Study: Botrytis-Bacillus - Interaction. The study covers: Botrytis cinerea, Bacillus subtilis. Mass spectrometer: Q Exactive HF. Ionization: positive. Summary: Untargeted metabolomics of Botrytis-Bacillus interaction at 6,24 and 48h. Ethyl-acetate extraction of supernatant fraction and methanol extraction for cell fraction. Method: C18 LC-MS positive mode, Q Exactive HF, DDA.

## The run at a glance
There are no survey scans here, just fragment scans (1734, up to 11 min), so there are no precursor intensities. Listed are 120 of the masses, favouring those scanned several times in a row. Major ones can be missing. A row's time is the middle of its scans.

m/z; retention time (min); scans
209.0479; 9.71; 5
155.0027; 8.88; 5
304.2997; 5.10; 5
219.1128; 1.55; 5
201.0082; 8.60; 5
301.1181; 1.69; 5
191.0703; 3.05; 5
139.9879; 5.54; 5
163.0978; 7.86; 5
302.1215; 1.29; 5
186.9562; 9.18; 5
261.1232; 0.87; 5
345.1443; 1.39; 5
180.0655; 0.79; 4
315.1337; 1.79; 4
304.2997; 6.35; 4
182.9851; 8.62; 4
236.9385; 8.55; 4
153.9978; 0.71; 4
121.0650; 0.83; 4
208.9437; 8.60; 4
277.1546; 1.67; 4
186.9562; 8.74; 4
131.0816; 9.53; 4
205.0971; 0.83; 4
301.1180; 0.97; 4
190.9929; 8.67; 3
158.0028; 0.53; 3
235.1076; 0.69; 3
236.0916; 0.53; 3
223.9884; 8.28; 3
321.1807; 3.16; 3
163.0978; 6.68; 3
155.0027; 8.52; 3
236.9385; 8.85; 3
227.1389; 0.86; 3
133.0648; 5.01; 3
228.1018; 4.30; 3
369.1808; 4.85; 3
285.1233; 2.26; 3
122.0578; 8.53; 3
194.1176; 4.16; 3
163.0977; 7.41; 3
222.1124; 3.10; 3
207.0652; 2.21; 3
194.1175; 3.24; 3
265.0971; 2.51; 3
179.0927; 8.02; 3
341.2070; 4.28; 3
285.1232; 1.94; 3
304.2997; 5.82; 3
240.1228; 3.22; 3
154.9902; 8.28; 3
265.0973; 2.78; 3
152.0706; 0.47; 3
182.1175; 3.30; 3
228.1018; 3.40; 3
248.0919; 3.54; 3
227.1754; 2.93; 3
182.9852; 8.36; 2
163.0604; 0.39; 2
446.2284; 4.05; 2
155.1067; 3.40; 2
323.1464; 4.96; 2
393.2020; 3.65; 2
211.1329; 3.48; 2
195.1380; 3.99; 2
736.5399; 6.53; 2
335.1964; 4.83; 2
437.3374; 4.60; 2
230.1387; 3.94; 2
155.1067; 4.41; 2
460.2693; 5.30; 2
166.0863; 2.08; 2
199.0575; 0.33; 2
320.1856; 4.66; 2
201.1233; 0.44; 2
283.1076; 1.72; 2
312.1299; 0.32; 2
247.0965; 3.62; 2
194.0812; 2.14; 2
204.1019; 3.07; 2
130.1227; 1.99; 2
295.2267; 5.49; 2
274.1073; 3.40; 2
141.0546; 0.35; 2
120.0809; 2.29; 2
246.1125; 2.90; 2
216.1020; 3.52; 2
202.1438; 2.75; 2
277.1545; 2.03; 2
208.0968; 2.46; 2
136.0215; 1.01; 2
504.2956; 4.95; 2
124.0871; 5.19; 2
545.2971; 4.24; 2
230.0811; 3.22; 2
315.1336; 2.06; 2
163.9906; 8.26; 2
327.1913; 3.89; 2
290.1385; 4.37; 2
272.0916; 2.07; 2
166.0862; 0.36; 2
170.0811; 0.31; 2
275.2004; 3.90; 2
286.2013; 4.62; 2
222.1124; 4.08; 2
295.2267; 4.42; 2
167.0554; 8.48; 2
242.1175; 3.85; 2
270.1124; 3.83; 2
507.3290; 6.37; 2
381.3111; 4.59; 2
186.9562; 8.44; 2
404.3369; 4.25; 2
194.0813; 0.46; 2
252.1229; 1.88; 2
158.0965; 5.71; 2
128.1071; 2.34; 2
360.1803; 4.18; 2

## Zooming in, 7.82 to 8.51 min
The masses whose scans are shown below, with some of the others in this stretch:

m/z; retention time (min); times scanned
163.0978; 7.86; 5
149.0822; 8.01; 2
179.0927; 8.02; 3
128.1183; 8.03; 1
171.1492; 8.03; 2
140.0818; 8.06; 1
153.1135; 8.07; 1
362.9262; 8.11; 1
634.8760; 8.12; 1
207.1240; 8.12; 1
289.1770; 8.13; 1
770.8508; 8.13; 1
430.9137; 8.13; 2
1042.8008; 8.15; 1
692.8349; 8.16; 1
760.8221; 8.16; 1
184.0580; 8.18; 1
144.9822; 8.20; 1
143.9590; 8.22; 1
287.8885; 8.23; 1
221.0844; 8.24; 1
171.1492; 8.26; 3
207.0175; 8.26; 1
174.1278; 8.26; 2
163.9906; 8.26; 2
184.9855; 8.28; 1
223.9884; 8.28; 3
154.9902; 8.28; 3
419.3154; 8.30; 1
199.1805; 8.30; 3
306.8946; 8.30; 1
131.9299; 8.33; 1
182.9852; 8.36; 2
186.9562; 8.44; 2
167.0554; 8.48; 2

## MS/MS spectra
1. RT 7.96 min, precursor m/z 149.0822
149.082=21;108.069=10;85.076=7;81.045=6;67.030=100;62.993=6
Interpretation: C7H9N4+; most likely C7H8N4 as [M+H]+. No structure assigned.
Possible structures for C7H8N4 [M+H]+ (probability):
3,4-dimethylpyrazolo[5,1-c][1,2,4]triazine, Cc1nnc2ccnn2c1C, p=0.24
2,7-dimethylimidazo[5,1-f][1,2,4]triazine, Cc1ncc2cnc(C)n2n1, p=0.06
4-amino-2,6-dimethylpyrimidine-5-carbonitrile, Cc1nc(C)c(C#N)c(N)n1, p=0.05
not listed, p=0.65
Assigned peaks:
m/z 149.082 C7H9N4+ precursor
m/z 81.045 C4H5N2+ loss of C3H4N2
m/z 67.030 C3H3N2+ loss of C4H6N2

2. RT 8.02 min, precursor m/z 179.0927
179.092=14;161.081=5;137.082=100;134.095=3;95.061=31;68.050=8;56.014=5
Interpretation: Ion formula C8H11N4O+; adduct and structure open.
Assigned peaks:
m/z 179.092 C8H11N4O+ precursor
m/z 137.082 C6H9N4+ loss of C2H2O
m/z 95.061 C5H7N2+ loss of C3H4N2O
m/z 68.050 C4H6N+
m/z 56.014 C2H2NO+

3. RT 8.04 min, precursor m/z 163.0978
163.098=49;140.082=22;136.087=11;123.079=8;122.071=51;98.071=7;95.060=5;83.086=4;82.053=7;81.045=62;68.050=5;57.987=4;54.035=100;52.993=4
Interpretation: Ion formula C8H11N4+; adduct and structure open.
Assigned peaks:
m/z 163.098 C8H11N4+ precursor
m/z 136.087 C7H10N3+ loss of HCN
m/z 122.071 C6H8N3+ loss of C2H3N
m/z 98.071 C4H8N3+ loss of C4H3N
m/z 95.060 C5H7N2+ loss of C3H4N2
m/z 81.045 C4H5N2+ loss of C4H6N2
m/z 68.050 C4H6N+ loss of C4H5N3
m/z 54.035 C3H4N+

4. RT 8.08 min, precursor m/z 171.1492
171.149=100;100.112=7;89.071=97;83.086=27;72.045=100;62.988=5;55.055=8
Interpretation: C9H19N2O+; most likely C9H18N2O as [M+H]+. No structure assigned.
Possible structures for C9H18N2O [M+H]+ (probability):
3-Cyclohexyl-1,1-dimethylurea, CN(C)C(=O)NC1CCCCC1, p=0.28
not listed, p=0.72
Assigned peaks:
m/z 171.149 C9H19N2O+ precursor
m/z 100.112 C6H14N+ loss of C3H5NO
m/z 89.071 C3H9N2O+ loss of C6H10
m/z 83.086 C6H11+ loss of C3H8N2O
m/z 72.045 C3H6NO+ loss of C6H13N
m/z 55.055 C4H7+

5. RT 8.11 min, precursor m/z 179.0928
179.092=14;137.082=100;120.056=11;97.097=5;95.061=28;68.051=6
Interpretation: C8H11N4O+; most likely C8H10N4O as [M+H]+. No structure assigned.
Assigned peaks:
m/z 179.092 C8H11N4O+ precursor
m/z 137.082 C6H9N4+ loss of C2H2O
m/z 120.056 C6H6N3+ loss of C2H5NO
m/z 95.061 C5H7N2+ loss of C3H4N2O
m/z 68.051 C4H6N+

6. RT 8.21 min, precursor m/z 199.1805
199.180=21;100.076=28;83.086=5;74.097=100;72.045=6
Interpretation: C11H23N2O+; most likely C11H22N2O as [M+H]+. No structure assigned. Likely class: Organic carbonic acids and derivatives.
Possible structures for C11H22N2O [M+H]+ (probability):
3-cyclohexyl-1,1-diethylurea, CCN(CC)C(=O)NC1CCCCC1, p=0.20
not listed, p=0.80
Assigned peaks:
m/z 199.180 C11H23N2O+ precursor
m/z 100.076 C5H10NO+ loss of C6H13N
m/z 83.086 C6H11+
m/z 74.097 C4H12N+
m/z 72.045 C3H6NO+

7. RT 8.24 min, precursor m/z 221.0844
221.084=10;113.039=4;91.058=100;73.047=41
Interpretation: Likely metal adduct ion. A better scan would help confirm this.

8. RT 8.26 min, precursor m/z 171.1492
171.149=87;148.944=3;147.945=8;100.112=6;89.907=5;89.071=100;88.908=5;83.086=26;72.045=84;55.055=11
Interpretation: C9H19N2O+; most likely C9H18N2O as [M+H]+. No structure assigned.
Possible structures for C9H18N2O [M+H]+ (probability):
3-Cyclohexyl-1,1-dimethylurea, CN(C)C(=O)NC1CCCCC1, p=0.28
not listed, p=0.72
Assigned peaks:
m/z 171.149 C9H19N2O+ precursor
m/z 100.112 C6H14N+ loss of C3H5NO
m/z 89.071 C3H9N2O+ loss of C6H10
m/z 83.086 C6H11+ loss of C3H8N2O
m/z 72.045 C3H6NO+ loss of C6H13N
m/z 55.055 C4H7+

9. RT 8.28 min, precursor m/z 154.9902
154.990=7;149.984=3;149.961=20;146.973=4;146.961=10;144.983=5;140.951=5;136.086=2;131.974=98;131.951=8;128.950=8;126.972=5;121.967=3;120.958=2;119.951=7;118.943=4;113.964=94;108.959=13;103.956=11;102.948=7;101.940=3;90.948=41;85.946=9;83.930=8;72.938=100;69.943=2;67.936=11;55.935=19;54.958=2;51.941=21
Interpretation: Likely inorganic or metal-containing ion.

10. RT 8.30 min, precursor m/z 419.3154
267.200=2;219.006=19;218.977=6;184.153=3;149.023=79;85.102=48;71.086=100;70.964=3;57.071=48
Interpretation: C26H43O4+; most likely C26H42O4 as [M+H]+. No structure assigned. Likely class: Benzene and substituted derivatives.
Assigned peaks:
m/z 149.023 C8H5O3+
m/z 85.102 C6H13+
m/z 71.086 C5H11+
m/z 57.071 C4H9+

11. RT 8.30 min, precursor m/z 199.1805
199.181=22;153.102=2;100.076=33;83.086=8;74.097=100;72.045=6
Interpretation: C11H23N2O+; most likely C11H22N2O as [M+H]+. No structure assigned. Likely class: Organic carbonic acids and derivatives.
Possible structures for C11H22N2O [M+H]+ (probability):
3-cyclohexyl-1,1-diethylurea, CCN(CC)C(=O)NC1CCCCC1, p=0.20
not listed, p=0.80
Assigned peaks:
m/z 199.181 C11H23N2O+ precursor
m/z 100.076 C5H10NO+ loss of C6H13N
m/z 83.086 C6H11+
m/z 74.097 C4H12N+
m/z 72.045 C3H6NO+

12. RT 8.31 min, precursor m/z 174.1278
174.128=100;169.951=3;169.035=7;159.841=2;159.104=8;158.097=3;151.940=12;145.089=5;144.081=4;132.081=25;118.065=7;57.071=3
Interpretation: Likely 2,2,4-Trimethyl-1,2-dihydroquinoline, CC1=CC(C)(C)Nc2ccccc21 or a close isomer (C12H15N, [M+H]+). Likely class: Quinolines and derivatives.
Possible structures for C12H15N [M+H]+ (probability):
2,2,4-Trimethyl-1,2-dihydroquinoline, CC1=CC(C)(C)Nc2ccccc21, p=0.44
not listed, p=0.56
Assigned peaks:
m/z 174.128 C12H16N+ precursor
m/z 159.104 C11H13N+•
m/z 158.097 C11H12N+ loss of CH4
m/z 145.089 C10H11N+•
m/z 144.081 C10H10N+ loss of C2H6
m/z 132.081 C9H10N+ loss of C3H6
m/z 118.065 C8H8N+ loss of C4H8
m/z 57.071 C4H9+

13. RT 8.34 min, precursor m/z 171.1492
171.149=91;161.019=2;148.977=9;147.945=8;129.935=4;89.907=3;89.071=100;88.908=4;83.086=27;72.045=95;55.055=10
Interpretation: C9H19N2O+; most likely C9H18N2O as [M+H]+. No structure assigned.
Possible structures for C9H18N2O [M+H]+ (probability):
3-Cyclohexyl-1,1-dimethylurea, CN(C)C(=O)NC1CCCCC1, p=0.28
not listed, p=0.72
Assigned peaks:
m/z 171.149 C9H19N2O+ precursor
m/z 89.071 C3H9N2O+ loss of C6H10
m/z 83.086 C6H11+ loss of C3H8N2O
m/z 72.045 C3H6NO+ loss of C6H13N
m/z 55.055 C4H7+

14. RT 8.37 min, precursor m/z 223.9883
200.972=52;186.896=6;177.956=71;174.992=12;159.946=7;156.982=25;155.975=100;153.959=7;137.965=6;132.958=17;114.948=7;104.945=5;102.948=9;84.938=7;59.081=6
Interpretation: Likely inorganic or metal-containing ion.

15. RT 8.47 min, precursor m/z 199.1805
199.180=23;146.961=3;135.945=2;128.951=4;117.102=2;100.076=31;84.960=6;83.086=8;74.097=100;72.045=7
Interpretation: C11H23N2O+; most likely C11H22N2O as [M+H]+. No structure assigned. Likely class: Organic carbonic acids and derivatives.
Possible structures for C11H22N2O [M+H]+ (probability):
3-cyclohexyl-1,1-diethylurea, CCN(CC)C(=O)NC1CCCCC1, p=0.45
not listed, p=0.55
Assigned peaks:
m/z 199.180 C11H23N2O+ precursor
m/z 100.076 C5H10NO+ loss of C6H13N
m/z 83.086 C6H11+
m/z 74.097 C4H12N+
m/z 72.045 C3H6NO+

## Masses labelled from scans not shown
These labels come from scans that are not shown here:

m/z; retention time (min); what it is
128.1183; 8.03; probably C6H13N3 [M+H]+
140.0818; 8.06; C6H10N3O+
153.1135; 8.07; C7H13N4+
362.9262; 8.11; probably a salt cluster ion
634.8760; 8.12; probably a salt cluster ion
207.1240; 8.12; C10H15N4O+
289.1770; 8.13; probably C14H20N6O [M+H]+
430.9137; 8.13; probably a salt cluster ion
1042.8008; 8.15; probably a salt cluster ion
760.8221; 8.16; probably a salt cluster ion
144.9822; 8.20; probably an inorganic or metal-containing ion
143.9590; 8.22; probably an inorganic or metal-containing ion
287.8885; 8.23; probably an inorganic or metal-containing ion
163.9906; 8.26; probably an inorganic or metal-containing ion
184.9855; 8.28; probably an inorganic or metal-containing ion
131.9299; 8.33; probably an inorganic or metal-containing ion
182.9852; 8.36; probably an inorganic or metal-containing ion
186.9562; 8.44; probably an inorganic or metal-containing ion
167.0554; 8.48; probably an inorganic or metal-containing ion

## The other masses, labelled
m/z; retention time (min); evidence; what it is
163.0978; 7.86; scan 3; C8H11N4+
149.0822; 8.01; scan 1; probably C7H8N4 [M+H]+
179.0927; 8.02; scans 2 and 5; probably C8H10N4O [M+H]+
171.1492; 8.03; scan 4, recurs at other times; probably C9H18N2O [M+H]+ (perhaps background, or a peak's tail)
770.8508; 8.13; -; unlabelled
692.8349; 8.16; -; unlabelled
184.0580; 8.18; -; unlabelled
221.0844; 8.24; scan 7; probably a metal adduct ion
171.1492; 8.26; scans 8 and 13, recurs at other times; probably C9H18N2O [M+H]+ (perhaps background, or a peak's tail)
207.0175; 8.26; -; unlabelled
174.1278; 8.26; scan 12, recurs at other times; likely 2,2,4-Trimethyl-1,2-dihydroquinoline or an isomer, C12H15N [M+H]+, usually a lab contaminant (perhaps background, or a peak's tail)
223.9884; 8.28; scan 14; probably an inorganic or metal-containing ion
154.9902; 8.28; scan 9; probably an inorganic or metal-containing ion
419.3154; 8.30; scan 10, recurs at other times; probably C26H42O4 [M+H]+ (perhaps background, or a peak's tail)
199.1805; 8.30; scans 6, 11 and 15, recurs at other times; probably C11H22N2O [M+H]+ (perhaps background, or a peak's tail)
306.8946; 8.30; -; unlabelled